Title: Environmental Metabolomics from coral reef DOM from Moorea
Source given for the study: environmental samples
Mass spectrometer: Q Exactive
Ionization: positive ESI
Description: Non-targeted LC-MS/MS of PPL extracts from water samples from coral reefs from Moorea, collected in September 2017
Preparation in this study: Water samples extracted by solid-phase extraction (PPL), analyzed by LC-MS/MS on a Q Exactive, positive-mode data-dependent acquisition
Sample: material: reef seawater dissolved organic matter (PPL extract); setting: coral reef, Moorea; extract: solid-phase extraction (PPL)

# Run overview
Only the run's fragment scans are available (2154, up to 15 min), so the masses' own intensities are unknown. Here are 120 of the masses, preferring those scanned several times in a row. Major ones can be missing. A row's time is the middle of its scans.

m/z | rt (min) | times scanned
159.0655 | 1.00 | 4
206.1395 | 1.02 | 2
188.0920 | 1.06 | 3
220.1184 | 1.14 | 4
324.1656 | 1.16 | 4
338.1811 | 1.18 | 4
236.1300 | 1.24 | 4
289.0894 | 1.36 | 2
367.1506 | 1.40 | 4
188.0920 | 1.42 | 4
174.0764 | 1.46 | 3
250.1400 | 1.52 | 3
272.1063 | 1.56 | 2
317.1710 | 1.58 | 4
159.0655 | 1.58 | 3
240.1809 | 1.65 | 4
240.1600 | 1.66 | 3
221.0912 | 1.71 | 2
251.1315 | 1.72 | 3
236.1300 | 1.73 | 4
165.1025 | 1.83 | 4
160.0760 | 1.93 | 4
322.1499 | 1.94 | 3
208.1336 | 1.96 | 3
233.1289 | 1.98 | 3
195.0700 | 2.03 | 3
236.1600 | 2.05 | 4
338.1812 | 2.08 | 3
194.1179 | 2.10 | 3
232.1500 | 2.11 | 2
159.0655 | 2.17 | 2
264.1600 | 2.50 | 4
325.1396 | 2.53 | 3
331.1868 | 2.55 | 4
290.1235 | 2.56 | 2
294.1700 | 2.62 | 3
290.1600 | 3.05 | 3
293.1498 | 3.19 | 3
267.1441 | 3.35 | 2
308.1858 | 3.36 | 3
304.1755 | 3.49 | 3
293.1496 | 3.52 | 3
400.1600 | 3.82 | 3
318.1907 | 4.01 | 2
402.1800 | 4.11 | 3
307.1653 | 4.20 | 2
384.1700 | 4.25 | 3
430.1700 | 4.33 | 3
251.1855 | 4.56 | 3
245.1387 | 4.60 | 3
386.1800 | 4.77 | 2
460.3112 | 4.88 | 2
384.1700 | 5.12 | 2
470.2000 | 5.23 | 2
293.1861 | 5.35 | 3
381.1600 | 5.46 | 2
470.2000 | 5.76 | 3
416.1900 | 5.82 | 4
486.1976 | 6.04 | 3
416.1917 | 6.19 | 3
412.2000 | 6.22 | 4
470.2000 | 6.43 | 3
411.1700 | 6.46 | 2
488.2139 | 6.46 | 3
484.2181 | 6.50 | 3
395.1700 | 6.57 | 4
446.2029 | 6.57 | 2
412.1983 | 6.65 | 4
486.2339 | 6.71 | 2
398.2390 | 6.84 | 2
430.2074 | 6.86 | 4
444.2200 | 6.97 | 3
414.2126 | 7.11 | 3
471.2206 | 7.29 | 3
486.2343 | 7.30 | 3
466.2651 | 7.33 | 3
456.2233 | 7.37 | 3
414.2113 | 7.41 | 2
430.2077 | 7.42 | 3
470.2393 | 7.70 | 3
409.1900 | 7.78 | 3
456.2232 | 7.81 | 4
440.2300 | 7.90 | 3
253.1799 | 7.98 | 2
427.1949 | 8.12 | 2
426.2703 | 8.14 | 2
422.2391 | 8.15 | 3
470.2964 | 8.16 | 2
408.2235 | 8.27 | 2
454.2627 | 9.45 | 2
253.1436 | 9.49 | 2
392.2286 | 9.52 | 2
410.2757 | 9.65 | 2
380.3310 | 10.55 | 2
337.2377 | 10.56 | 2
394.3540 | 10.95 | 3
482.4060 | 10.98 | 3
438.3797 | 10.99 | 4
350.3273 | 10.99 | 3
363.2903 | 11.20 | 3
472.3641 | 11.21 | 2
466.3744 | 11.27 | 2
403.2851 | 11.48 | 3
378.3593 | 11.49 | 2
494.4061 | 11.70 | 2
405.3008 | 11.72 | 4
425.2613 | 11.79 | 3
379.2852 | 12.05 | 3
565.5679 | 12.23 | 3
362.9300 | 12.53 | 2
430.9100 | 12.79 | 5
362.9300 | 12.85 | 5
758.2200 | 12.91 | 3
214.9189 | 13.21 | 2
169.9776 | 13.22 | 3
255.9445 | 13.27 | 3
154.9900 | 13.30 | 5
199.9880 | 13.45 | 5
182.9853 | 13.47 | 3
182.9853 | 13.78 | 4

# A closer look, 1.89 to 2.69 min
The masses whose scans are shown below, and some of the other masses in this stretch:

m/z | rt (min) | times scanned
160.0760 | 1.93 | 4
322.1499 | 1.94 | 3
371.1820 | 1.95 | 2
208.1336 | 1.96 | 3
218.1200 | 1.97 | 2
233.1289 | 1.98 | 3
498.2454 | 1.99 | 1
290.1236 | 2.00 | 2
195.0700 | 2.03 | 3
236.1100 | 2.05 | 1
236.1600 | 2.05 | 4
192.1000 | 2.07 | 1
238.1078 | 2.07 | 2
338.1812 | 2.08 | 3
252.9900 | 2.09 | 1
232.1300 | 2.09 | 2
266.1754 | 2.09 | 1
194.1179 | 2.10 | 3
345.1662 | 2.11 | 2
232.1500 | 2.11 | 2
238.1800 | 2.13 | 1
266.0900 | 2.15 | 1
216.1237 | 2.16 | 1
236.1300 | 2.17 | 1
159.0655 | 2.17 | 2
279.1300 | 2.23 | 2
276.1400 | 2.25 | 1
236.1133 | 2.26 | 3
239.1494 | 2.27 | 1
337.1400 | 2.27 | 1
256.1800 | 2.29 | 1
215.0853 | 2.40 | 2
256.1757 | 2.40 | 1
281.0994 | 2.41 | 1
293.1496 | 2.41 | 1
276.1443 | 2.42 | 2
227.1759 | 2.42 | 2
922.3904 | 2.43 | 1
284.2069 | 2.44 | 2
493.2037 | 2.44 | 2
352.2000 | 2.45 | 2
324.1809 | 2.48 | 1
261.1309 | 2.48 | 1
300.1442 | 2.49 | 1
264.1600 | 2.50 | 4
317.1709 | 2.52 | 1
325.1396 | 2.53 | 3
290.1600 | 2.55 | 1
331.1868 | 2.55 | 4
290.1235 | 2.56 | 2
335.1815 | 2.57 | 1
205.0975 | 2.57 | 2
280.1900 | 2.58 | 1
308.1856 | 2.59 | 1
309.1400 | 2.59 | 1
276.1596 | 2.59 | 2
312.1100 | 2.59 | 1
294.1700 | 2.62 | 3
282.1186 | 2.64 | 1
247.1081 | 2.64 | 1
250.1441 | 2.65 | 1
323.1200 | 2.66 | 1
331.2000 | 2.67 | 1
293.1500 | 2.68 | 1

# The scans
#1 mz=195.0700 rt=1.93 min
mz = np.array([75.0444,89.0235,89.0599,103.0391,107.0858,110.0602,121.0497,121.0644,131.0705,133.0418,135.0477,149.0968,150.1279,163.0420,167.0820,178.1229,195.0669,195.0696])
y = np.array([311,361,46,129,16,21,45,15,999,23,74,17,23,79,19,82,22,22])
Fragments with one fitting formula: 131.0705 C6H11O3+, 103.0391 C4H7O3+, 89.0235 C3H5O3+, 75.0444 C3H7O2+.

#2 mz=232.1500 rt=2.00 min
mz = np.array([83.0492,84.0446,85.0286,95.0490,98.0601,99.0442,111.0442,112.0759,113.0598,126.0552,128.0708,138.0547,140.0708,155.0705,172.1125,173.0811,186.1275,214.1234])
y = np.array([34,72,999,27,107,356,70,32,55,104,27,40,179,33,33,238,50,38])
Fragments with one fitting formula: 84.0446 C4H6NO+.

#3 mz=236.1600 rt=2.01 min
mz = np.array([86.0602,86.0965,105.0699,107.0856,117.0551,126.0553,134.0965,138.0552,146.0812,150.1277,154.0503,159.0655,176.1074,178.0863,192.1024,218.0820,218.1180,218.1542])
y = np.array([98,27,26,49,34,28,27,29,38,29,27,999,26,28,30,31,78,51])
Fragments with one fitting formula: 86.0602 C4H8NO+.

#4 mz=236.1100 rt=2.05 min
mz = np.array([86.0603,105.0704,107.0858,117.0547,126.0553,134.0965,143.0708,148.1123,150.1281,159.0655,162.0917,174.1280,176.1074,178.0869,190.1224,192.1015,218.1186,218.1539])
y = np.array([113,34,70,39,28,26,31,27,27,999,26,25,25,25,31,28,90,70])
Fragments with one fitting formula: 107.0858 C8H11+, 86.0603 C4H8NO+.

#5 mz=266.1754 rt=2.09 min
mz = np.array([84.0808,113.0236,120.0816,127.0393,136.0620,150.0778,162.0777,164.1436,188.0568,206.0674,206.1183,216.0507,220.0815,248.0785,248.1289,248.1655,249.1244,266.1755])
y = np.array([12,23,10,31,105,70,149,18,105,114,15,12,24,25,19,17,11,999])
Tentative composition C15H24NO3+. A better scan would help confirm this.

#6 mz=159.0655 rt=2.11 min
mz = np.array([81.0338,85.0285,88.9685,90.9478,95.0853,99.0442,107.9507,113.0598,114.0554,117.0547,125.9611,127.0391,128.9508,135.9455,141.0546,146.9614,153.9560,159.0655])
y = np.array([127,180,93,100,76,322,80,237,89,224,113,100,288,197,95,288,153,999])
The ion is C7H11O4+. May be an in-source fragment.

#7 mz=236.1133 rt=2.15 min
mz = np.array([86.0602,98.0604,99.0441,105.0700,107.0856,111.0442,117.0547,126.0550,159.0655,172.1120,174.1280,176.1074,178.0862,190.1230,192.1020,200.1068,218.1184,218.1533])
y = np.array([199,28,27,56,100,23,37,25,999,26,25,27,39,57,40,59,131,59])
[M+NH4]+ of C9H14O6, probably triacetin, CC(=O)OCC(COC(C)=O)OC(C)=O. Confidence 0.79.
Candidates for C9H14O6 [M+NH4]+, with the chance of each:
0.79 triacetin, CC(=O)OCC(COC(C)=O)OC(C)=O
0.04 1,1-diacetyloxypropan-2-yl acetate, CC(=O)OC(C)C(OC(C)=O)OC(C)=O
0.17 none of these
Peak formulas, by exact mass:
159.0655: C7H11O4+ (C2H7NO2 lost)
107.0856: C8H11+
105.0700: C8H9+

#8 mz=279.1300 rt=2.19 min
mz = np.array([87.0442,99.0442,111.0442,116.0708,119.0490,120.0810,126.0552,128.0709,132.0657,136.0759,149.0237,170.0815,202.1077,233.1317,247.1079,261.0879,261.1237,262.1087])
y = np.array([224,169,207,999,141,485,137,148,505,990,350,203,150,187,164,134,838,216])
Fragments with one fitting formula: 170.0815 C8H12NO3+, 136.0759 C8H10NO+, 132.0657 C5H10NO3+, 128.0709 C6H10NO2+, 126.0552 C6H8NO2+, 120.0810 C8H10N+, 116.0708 C5H10NO2+, 111.0442 C6H7O2+, 99.0442 C5H7O2+, 87.0442 C4H7O2+.

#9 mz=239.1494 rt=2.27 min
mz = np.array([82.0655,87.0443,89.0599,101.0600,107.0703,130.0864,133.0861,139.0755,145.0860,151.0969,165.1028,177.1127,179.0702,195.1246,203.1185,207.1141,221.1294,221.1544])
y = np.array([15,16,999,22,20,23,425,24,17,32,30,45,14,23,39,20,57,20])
[M+H]+ of C10H22O6, probably pentaethylene glycol, OCCOCCOCCOCCOCCO. Confidence 0.82. Likely class: Organooxygen compounds.
Candidates for C10H22O6 [M+H]+, with the chance of each:
0.82 pentaethylene glycol, OCCOCCOCCOCCOCCO
0.18 none of these
Peak formulas, by exact mass:
177.1127: C8H17O4+ (piece *CCOCCOCCOCCO)
133.0861: C6H13O3+ (piece *CCOCCOCCO)
89.0599: C4H9O2+ (piece *CCOCCO)

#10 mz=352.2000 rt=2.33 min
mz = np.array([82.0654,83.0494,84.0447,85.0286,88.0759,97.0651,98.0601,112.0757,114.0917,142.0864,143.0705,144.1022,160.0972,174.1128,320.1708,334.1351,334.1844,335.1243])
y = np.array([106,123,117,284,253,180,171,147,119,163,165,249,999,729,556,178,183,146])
Fragments with one fitting formula: 174.1128 C8H16NO3+, 160.0972 C7H14NO3+, 144.1022 C7H14NO2+, 143.0705 C7H11O3+, 142.0864 C7H12NO2+, 114.0917 C6H12NO+, 112.0757 C6H10NO+, 98.0601 C5H8NO+, 97.0651 C6H9O+, 88.0759 C4H10NO+, 85.0286 C4H5O2+, 84.0447 C4H6NO+, 83.0494 C5H7O+, 82.0654 C5H8N+.

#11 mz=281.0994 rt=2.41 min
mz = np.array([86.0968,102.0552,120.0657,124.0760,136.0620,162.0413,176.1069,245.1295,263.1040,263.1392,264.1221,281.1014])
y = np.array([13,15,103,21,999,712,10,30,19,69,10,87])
Tentatively 3-hydroxy-2-(7H-purin-6-ylcarbamoylamino)butanoic acid, CC(O)C(NC(=O)Nc1ncnc2nc[nH]c12)C(=O)O (C10H12N6O4, [M+H]+). Confidence 0.66.
Candidates for C10H12N6O4 [M+H]+, with the chance of each:
0.66 3-hydroxy-2-(7H-purin-6-ylcarbamoylamino)butanoic acid, CC(O)C(NC(=O)Nc1ncnc2nc[nH]c12)C(=O)O
0.34 none of these
Peak formulas, by exact mass:
281.1014: C10H13N6O4+ (precursor)
162.0413: C6H4N5O+
136.0620: C5H6N5+
120.0657: C4H10NO3+

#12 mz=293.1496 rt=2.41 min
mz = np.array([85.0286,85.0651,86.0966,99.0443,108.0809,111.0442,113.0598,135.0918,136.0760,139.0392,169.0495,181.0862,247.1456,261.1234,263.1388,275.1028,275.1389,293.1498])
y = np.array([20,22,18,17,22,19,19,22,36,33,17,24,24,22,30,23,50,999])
The ion is C15H21N2O4+. Confidence 0.97.
Peak formulas, by exact mass:
293.1498: C15H21N2O4+ (precursor)
275.1389: C15H19N2O3+ (H2O lost)
263.1388: C14H19N2O3+ (CH2O lost)
261.1234: C14H17N2O3+ (CH4O lost)
181.0862: C10H13O3+
169.0495: C8H9O4+
139.0392: C7H7O3+
136.0760: C8H10NO+
135.0918: C8H11N2+
113.0598: C6H9O2+
111.0442: C6H7O2+
108.0809: C7H10N+
99.0443: C5H7O2+
86.0966: C5H12N+
85.0651: C5H9O+
85.0286: C4H5O2+

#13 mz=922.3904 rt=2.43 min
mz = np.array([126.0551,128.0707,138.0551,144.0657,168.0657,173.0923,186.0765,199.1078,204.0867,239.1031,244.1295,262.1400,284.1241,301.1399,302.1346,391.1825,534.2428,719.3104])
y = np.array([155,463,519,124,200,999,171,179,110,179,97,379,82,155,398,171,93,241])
C37H59N7O20, [M+H]+: (NAG)(anNAM)-AemA or an isomer (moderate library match). CC(=O)NC1C(OC2C3COC(O3)C(NC(C)=O)C2OC(C)C(=O)NC(C)C(=O)NC(CCC(=O)NC(CCCC(N)C(=O)O)C(=O)NC(C)C(=O)O)C(=O)O)OC(CO)C(O)C1O. Compound class: Carboxylic acids and derivatives.
Peak formulas, by exact mass:
302.1346: C12H20N3O6+
301.1399: C13H21N2O6+
284.1241: C12H18N3O5+
262.1400: C10H20N3O5+
244.1295: C10H18N3O4+
239.1031: C11H15N2O4+
204.0867: C8H14NO5+
199.1078: C9H15N2O3+
186.0765: C8H12NO4+
173.0923: C7H13N2O3+
168.0657: C8H10NO3+
144.0657: C6H10NO3+
138.0551: C7H8NO2+
128.0707: C6H10NO2+
126.0551: C6H8NO2+

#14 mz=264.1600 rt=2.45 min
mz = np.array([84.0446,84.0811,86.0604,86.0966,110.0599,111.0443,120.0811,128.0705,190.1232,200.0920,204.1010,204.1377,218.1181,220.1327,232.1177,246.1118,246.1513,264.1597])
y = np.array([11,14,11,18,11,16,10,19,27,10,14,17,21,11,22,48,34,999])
Tentative composition C15H22NO3+. Confidence 0.81.
Peak formulas, by exact mass:
264.1597: C15H22NO3+ (precursor)
220.1327: C13H18NO2+ (C2H4O lost)
218.1181: C13H16NO2+ (C2H6O lost)
204.1377: C13H18NO+ (C2H4O2 lost)
190.1232: C12H16NO+ (C3H6O2 lost)
128.0705: C6H10NO2+
120.0811: C8H10N+
111.0443: C6H7O2+
110.0599: C6H8NO+
86.0966: C5H12N+
86.0604: C4H8NO+
84.0811: C5H10N+
84.0446: C4H6NO+

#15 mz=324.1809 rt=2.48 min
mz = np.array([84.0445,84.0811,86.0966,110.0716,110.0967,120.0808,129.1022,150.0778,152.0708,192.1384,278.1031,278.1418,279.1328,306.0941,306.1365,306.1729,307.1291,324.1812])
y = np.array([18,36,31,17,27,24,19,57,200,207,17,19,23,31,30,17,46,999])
Tentative composition C17H26NO5+. This ion alone may not settle the call. Confidence 0.82.
Peak formulas, by exact mass:
324.1812: C17H26NO5+ (precursor)
192.1384: C12H18NO+
152.0708: C8H10NO2+
120.0808: C8H10N+
110.0967: C7H12N+
86.0966: C5H12N+
84.0811: C5H10N+
84.0445: C4H6NO+

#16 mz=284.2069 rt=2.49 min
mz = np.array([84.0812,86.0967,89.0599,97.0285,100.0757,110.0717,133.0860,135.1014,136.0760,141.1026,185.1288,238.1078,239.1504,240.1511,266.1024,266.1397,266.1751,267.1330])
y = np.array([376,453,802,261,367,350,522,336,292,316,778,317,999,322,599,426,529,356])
The ion is C12H30NO6+. A better scan would help confirm this.

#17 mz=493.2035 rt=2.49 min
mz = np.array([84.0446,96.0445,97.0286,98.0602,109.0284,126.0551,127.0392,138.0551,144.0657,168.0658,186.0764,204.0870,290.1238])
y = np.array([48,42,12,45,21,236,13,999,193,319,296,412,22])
The ion is C20H33N2O12+. Confidence 1.00. Likely class: Organooxygen compounds.
Peak formulas, by exact mass:
204.0870: C8H14NO5+
186.0764: C8H12NO4+
168.0658: C8H10NO3+
144.0657: C6H10NO3+
138.0551: C7H8NO2+
126.0551: C6H8NO2+
98.0602: C5H8NO+
96.0445: C5H6NO+
84.0446: C4H6NO+

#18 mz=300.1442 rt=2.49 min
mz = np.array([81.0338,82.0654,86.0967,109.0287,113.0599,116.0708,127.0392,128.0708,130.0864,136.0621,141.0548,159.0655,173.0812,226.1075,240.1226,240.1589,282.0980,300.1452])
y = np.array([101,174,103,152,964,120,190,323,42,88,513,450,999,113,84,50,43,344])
C14H22NO6+; most likely C14H21NO6 as [M+H]+. No structure assigned. Confidence 0.86. Likely class: Carboxylic acids and derivatives.
Peak formulas, by exact mass:
300.1452: C14H22NO6+ (precursor)
240.1226: C12H18NO4+ (C2H4O2 lost)
226.1075: C11H16NO4+ (C3H6O2 lost)
173.0812: C8H13O4+
159.0655: C7H11O4+
141.0548: C7H9O3+
130.0864: C6H12NO2+
128.0708: C6H10NO2+
127.0392: C6H7O3+
116.0708: C5H10NO2+
113.0599: C6H9O2+
109.0287: C6H5O2+
86.0967: C5H12N+
82.0654: C5H8N+
81.0338: C5H5O+

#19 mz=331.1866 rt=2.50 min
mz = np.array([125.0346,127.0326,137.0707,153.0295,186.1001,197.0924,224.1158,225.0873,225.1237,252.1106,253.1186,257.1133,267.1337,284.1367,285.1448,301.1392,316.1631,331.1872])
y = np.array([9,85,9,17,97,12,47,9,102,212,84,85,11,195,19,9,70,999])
C15H27N2O6+; most likely C15H26N2O6 as [M+H]+. No structure assigned. Confidence 0.80. Likely class: Carboxylic acids and derivatives.
Candidates for C15H26N2O6 [M+H]+, with the chance of each:
0.11 CN=C1CC(O)(CO)CC(NC(C(=O)OC)C(C)OC)=C1OC (in silico)
0.89 none of these
Peak formulas, by exact mass:
331.1872: C15H27N2O6+ (precursor)
316.1631: C14H24N2O6+•
301.1392: C13H21N2O6+ (C2H6 lost)
285.1448: C13H21N2O5+ (C2H6O lost)
284.1367: C13H20N2O5+•
267.1337: C13H19N2O4+
257.1133: C11H17N2O5+ (C4H10O lost)
253.1186: C12H17N2O4+
252.1106: C12H16N2O4+•
225.1237: C11H17N2O3+
224.1158: C11H16N2O3+•
197.0924: C9H13N2O3+
153.0295: C6H5N2O3+
137.0707: C7H9N2O+
125.0346: C5H5N2O2+

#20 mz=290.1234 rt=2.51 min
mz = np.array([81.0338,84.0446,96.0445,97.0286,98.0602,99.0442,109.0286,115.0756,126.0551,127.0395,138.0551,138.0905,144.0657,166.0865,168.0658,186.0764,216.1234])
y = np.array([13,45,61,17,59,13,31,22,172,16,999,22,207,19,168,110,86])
The ion is C12H20NO7+. Confidence 1.00. Likely class: Organooxygen compounds.
Candidates for C12H19NO7 [M+H]+, with the chance of each:
0.13 C=C(C)C(=O)OC1OC(CO)C(O)C(O)C1NC(C)=O
0.04 CC(=O)N(C(=O)C1CC1)C1C(O)OC(CO)C(O)C1O (in silico)
0.03 C=C(C)C(=O)OCC1OC(O)C(NC(C)=O)C(O)C1O
0.80 none of these
Peak formulas, by exact mass:
216.1234: C10H18NO4+ (C2H2O3 lost)
186.0764: C8H12NO4+
168.0658: C8H10NO3+
144.0657: C6H10NO3+
138.0551: C7H8NO2+
126.0551: C6H8NO2+
98.0602: C5H8NO+
96.0445: C5H6NO+
84.0446: C4H6NO+

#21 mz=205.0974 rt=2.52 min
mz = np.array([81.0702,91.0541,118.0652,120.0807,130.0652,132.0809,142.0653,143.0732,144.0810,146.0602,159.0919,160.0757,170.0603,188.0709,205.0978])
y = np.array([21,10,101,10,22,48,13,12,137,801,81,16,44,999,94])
Level 2: Tryptophan | C11H12N2O2 | [M+H]+ | NC(Cc1c[nH]c2ccccc12)C(=O)O Alternative with the same formula: O=C(O)CNCc1c[nH]c2ccccc12. Class: Indoles and derivatives.
Peak formulas, by exact mass:
205.0978: C11H13N2O2+ (precursor)
188.0709: C11H10NO2+ (NH3 lost)
170.0603: C11H8NO+ (H2O + NH3 lost)
160.0757: C10H10NO+ (CH3NO lost)
159.0919: C10H11N2+ (CH2O2 lost)
146.0602: C9H8NO+ (C2H5NO lost)
144.0810: C10H10N+ (CH3NO2 lost)
142.0653: C10H8N+ (CH5NO2 lost)
132.0809: C9H10N+ (C2H3NO2 lost)
130.0652: C9H8N+ (C2H5NO2 lost)
118.0652: C8H8N+ (C3H5NO2 lost)

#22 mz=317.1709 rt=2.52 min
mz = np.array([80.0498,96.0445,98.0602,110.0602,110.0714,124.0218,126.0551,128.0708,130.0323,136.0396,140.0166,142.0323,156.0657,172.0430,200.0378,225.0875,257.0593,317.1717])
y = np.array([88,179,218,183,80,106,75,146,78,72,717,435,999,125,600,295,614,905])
The ion is C14H25N2O6+. A better scan would help confirm this. Some main peaks are unassigned, so the spectrum may be mixed.

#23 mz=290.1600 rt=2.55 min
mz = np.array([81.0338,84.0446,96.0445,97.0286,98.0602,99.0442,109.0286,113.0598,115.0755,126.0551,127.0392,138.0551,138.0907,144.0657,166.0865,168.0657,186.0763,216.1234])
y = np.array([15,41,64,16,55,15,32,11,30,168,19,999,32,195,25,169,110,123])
C13H24NO6+; most likely C13H23NO6 as [M+H]+. No structure assigned. Confidence 0.95. Likely class: Organooxygen compounds.
Peak formulas, by exact mass:
216.1234: C10H18NO4+ (C3H6O2 lost)
186.0763: C8H12NO4+
144.0657: C6H10NO3+
138.0551: C7H8NO2+
126.0551: C6H8NO2+
98.0602: C5H8NO+
96.0445: C5H6NO+
84.0446: C4H6NO+

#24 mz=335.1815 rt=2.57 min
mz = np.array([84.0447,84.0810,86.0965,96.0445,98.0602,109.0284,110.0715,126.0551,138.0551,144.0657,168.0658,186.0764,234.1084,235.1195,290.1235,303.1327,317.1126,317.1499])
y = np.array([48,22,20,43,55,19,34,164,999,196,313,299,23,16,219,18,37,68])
Tentative composition C14H27N2O7+. Confidence 0.77. Likely class: Organooxygen compounds.
Peak formulas, by exact mass:
290.1235: C12H20NO7+ (C2H7N lost)
186.0764: C8H12NO4+
168.0658: C8H10NO3+
144.0657: C6H10NO3+
138.0551: C7H8NO2+
126.0551: C6H8NO2+
98.0602: C5H8NO+
96.0445: C5H6NO+
84.0447: C4H6NO+

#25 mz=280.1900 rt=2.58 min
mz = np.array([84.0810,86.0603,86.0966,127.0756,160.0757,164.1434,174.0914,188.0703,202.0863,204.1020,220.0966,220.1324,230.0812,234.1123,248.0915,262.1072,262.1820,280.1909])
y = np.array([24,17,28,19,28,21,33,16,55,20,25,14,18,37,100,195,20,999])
Probably not a sample metabolite as such: calcium adduct ion, CaC10H30N3O3+. Confidence 0.55.

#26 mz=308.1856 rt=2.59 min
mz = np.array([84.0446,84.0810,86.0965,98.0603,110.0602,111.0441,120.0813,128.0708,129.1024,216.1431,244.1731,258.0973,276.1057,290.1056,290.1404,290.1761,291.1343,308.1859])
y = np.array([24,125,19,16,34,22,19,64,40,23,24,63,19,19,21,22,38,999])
Tentative composition C17H26NO4+. A better scan would help confirm this. Confidence 0.72.
Peak formulas, by exact mass:
308.1859: C17H26NO4+ (precursor)
290.1761: C17H24NO3+ (H2O lost)
128.0708: C6H10NO2+
120.0813: C8H10N+
111.0441: C6H7O2+
110.0602: C6H8NO+
98.0603: C5H8NO+
86.0965: C5H12N+
84.0810: C5H10N+
84.0446: C4H6NO+

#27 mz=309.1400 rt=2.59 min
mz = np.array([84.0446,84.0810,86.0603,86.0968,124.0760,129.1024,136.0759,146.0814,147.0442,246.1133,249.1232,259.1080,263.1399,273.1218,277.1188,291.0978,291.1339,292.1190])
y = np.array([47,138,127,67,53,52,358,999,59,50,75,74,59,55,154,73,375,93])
Fragments with one fitting formula: 146.0814 C6H12NO3+, 136.0759 C8H10NO+, 129.1024 C6H13N2O+, 124.0760 C7H10NO+, 86.0968 C5H12N+, 86.0603 C4H8NO+, 84.0810 C5H10N+.

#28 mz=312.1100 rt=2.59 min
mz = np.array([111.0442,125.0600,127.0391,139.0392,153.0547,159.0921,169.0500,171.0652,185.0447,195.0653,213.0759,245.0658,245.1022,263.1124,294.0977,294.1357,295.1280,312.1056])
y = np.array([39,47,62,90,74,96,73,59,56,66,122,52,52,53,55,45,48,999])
Fragments with one fitting formula: 169.0500 C8H9O4+, 159.0921 C10H11N2+, 153.0547 C8H9O3+, 139.0392 C7H7O3+, 127.0391 C6H7O3+, 125.0600 C7H9O2+, 111.0442 C6H7O2+.

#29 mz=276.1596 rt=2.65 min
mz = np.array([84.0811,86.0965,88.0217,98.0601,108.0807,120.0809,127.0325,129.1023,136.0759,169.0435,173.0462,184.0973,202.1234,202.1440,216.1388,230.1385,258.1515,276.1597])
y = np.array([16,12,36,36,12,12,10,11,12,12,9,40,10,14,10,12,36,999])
The ion is C16H22NO3+. Confidence 0.99.
Peak formulas, by exact mass:
276.1597: C16H22NO3+ (precursor)
216.1388: C14H18NO+ (C2H4O2 lost)
202.1234: C13H16NO+ (C3H6O2 lost)
184.0973: C9H14NO3+ (C7H8 lost)
136.0759: C8H10NO+
120.0809: C8H10N+
108.0807: C7H10N+
98.0601: C5H8NO+
86.0965: C5H12N+
84.0811: C5H10N+

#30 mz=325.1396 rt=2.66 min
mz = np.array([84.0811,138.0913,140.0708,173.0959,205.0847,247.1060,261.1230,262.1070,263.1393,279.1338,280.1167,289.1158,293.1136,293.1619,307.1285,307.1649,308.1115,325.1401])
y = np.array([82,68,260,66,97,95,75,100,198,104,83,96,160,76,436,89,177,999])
The ion is C15H21N2O6+. Confidence 0.99.
Peak formulas, by exact mass:
325.1401: C15H21N2O6+ (precursor)
307.1285: C15H19N2O5+ (H2O lost)
293.1136: C14H17N2O5+ (CH4O lost)
279.1338: C14H19N2O4+ (CH2O2 lost)
263.1393: C14H19N2O3+ (CH2O3 lost)
262.1070: C14H16NO4+ (CH5NO2 lost)
261.1230: C14H17N2O3+ (CH2O2 + H2O lost)
173.0959: C12H13O+
140.0708: C7H10NO2+
138.0913: C8H12NO+
84.0811: C5H10N+

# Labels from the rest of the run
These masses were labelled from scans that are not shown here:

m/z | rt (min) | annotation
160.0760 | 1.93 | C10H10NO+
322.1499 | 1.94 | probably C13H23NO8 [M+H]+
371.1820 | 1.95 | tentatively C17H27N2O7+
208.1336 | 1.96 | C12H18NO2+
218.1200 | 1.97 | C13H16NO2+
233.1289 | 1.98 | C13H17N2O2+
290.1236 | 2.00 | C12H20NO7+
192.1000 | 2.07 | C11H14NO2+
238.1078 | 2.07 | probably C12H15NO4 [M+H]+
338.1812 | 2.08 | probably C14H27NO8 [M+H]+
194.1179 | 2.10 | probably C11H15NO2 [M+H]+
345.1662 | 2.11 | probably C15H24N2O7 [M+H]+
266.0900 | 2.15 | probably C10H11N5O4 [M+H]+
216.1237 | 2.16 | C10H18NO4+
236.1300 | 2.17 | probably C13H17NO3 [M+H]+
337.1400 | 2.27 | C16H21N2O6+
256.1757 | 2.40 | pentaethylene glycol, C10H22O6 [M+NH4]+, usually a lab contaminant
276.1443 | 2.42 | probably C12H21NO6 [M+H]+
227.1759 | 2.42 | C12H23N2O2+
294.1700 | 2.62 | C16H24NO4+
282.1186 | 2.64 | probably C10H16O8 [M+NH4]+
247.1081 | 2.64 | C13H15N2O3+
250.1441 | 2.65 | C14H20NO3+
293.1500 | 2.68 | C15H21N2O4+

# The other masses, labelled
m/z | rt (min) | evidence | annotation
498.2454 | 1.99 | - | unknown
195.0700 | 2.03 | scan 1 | unknown
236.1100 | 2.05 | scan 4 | unknown
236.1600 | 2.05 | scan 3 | unknown
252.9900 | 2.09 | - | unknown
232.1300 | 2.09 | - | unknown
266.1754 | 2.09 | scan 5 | tentatively C15H24NO3+
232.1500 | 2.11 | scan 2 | unknown
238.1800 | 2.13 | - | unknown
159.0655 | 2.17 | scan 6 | probably C7H11O4+
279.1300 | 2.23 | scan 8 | unknown
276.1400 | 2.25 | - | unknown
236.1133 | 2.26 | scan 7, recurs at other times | likely triacetin, C9H14O6 [M+NH4]+ (perhaps background, or a peak's tail)
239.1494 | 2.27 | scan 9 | likely pentaethylene glycol, C10H22O6 [M+H]+, usually a lab contaminant
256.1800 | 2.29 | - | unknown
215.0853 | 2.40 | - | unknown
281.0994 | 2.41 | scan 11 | tentatively 3-hydroxy-2-(7H-purin-6-ylcarbamoylamino)butanoic acid, C10H12N6O4 [M+H]+
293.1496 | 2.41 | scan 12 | C15H21N2O4+
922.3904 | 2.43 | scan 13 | tentatively (NAG)(anNAM)-AemA or an isomer, C37H59N7O20 [M+H]+
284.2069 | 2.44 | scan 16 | probably C12H30NO6+
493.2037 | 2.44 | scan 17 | C20H33N2O12+
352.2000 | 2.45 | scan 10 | unknown
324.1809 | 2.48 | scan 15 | tentatively C17H26NO5+
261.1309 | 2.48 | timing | probably [M+Na]+ of the molecule that gives 256.1757 (pentaethylene glycol), usually a lab contaminant
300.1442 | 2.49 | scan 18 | probably C14H21NO6 [M+H]+
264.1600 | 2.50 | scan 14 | tentatively C15H22NO3+
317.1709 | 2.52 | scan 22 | probably C14H25N2O6+ (the spectrum may be mixed)
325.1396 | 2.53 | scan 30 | C15H21N2O6+
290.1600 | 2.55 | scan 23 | probably C13H23NO6 [M+H]+
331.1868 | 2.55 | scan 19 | probably C15H26N2O6 [M+H]+
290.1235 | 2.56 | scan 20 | C12H20NO7+
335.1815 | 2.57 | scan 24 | tentatively C14H27N2O7+
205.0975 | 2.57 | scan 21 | putatively Tryptophan or an isomer, C11H12N2O2 [M+H]+
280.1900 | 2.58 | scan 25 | probably a calcium adduct ion
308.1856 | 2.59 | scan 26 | tentatively C17H26NO4+
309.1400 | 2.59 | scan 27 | unknown
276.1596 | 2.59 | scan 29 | C16H22NO3+
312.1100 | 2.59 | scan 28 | unknown
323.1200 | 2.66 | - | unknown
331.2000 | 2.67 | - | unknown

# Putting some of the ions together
- At 2.40 min, 2 masses probably come from one molecule, pentaethylene glycol (C10H22O6), usually a lab contaminant: 256.1757 [M+NH4]+ and 261.1309 [M+Na]+.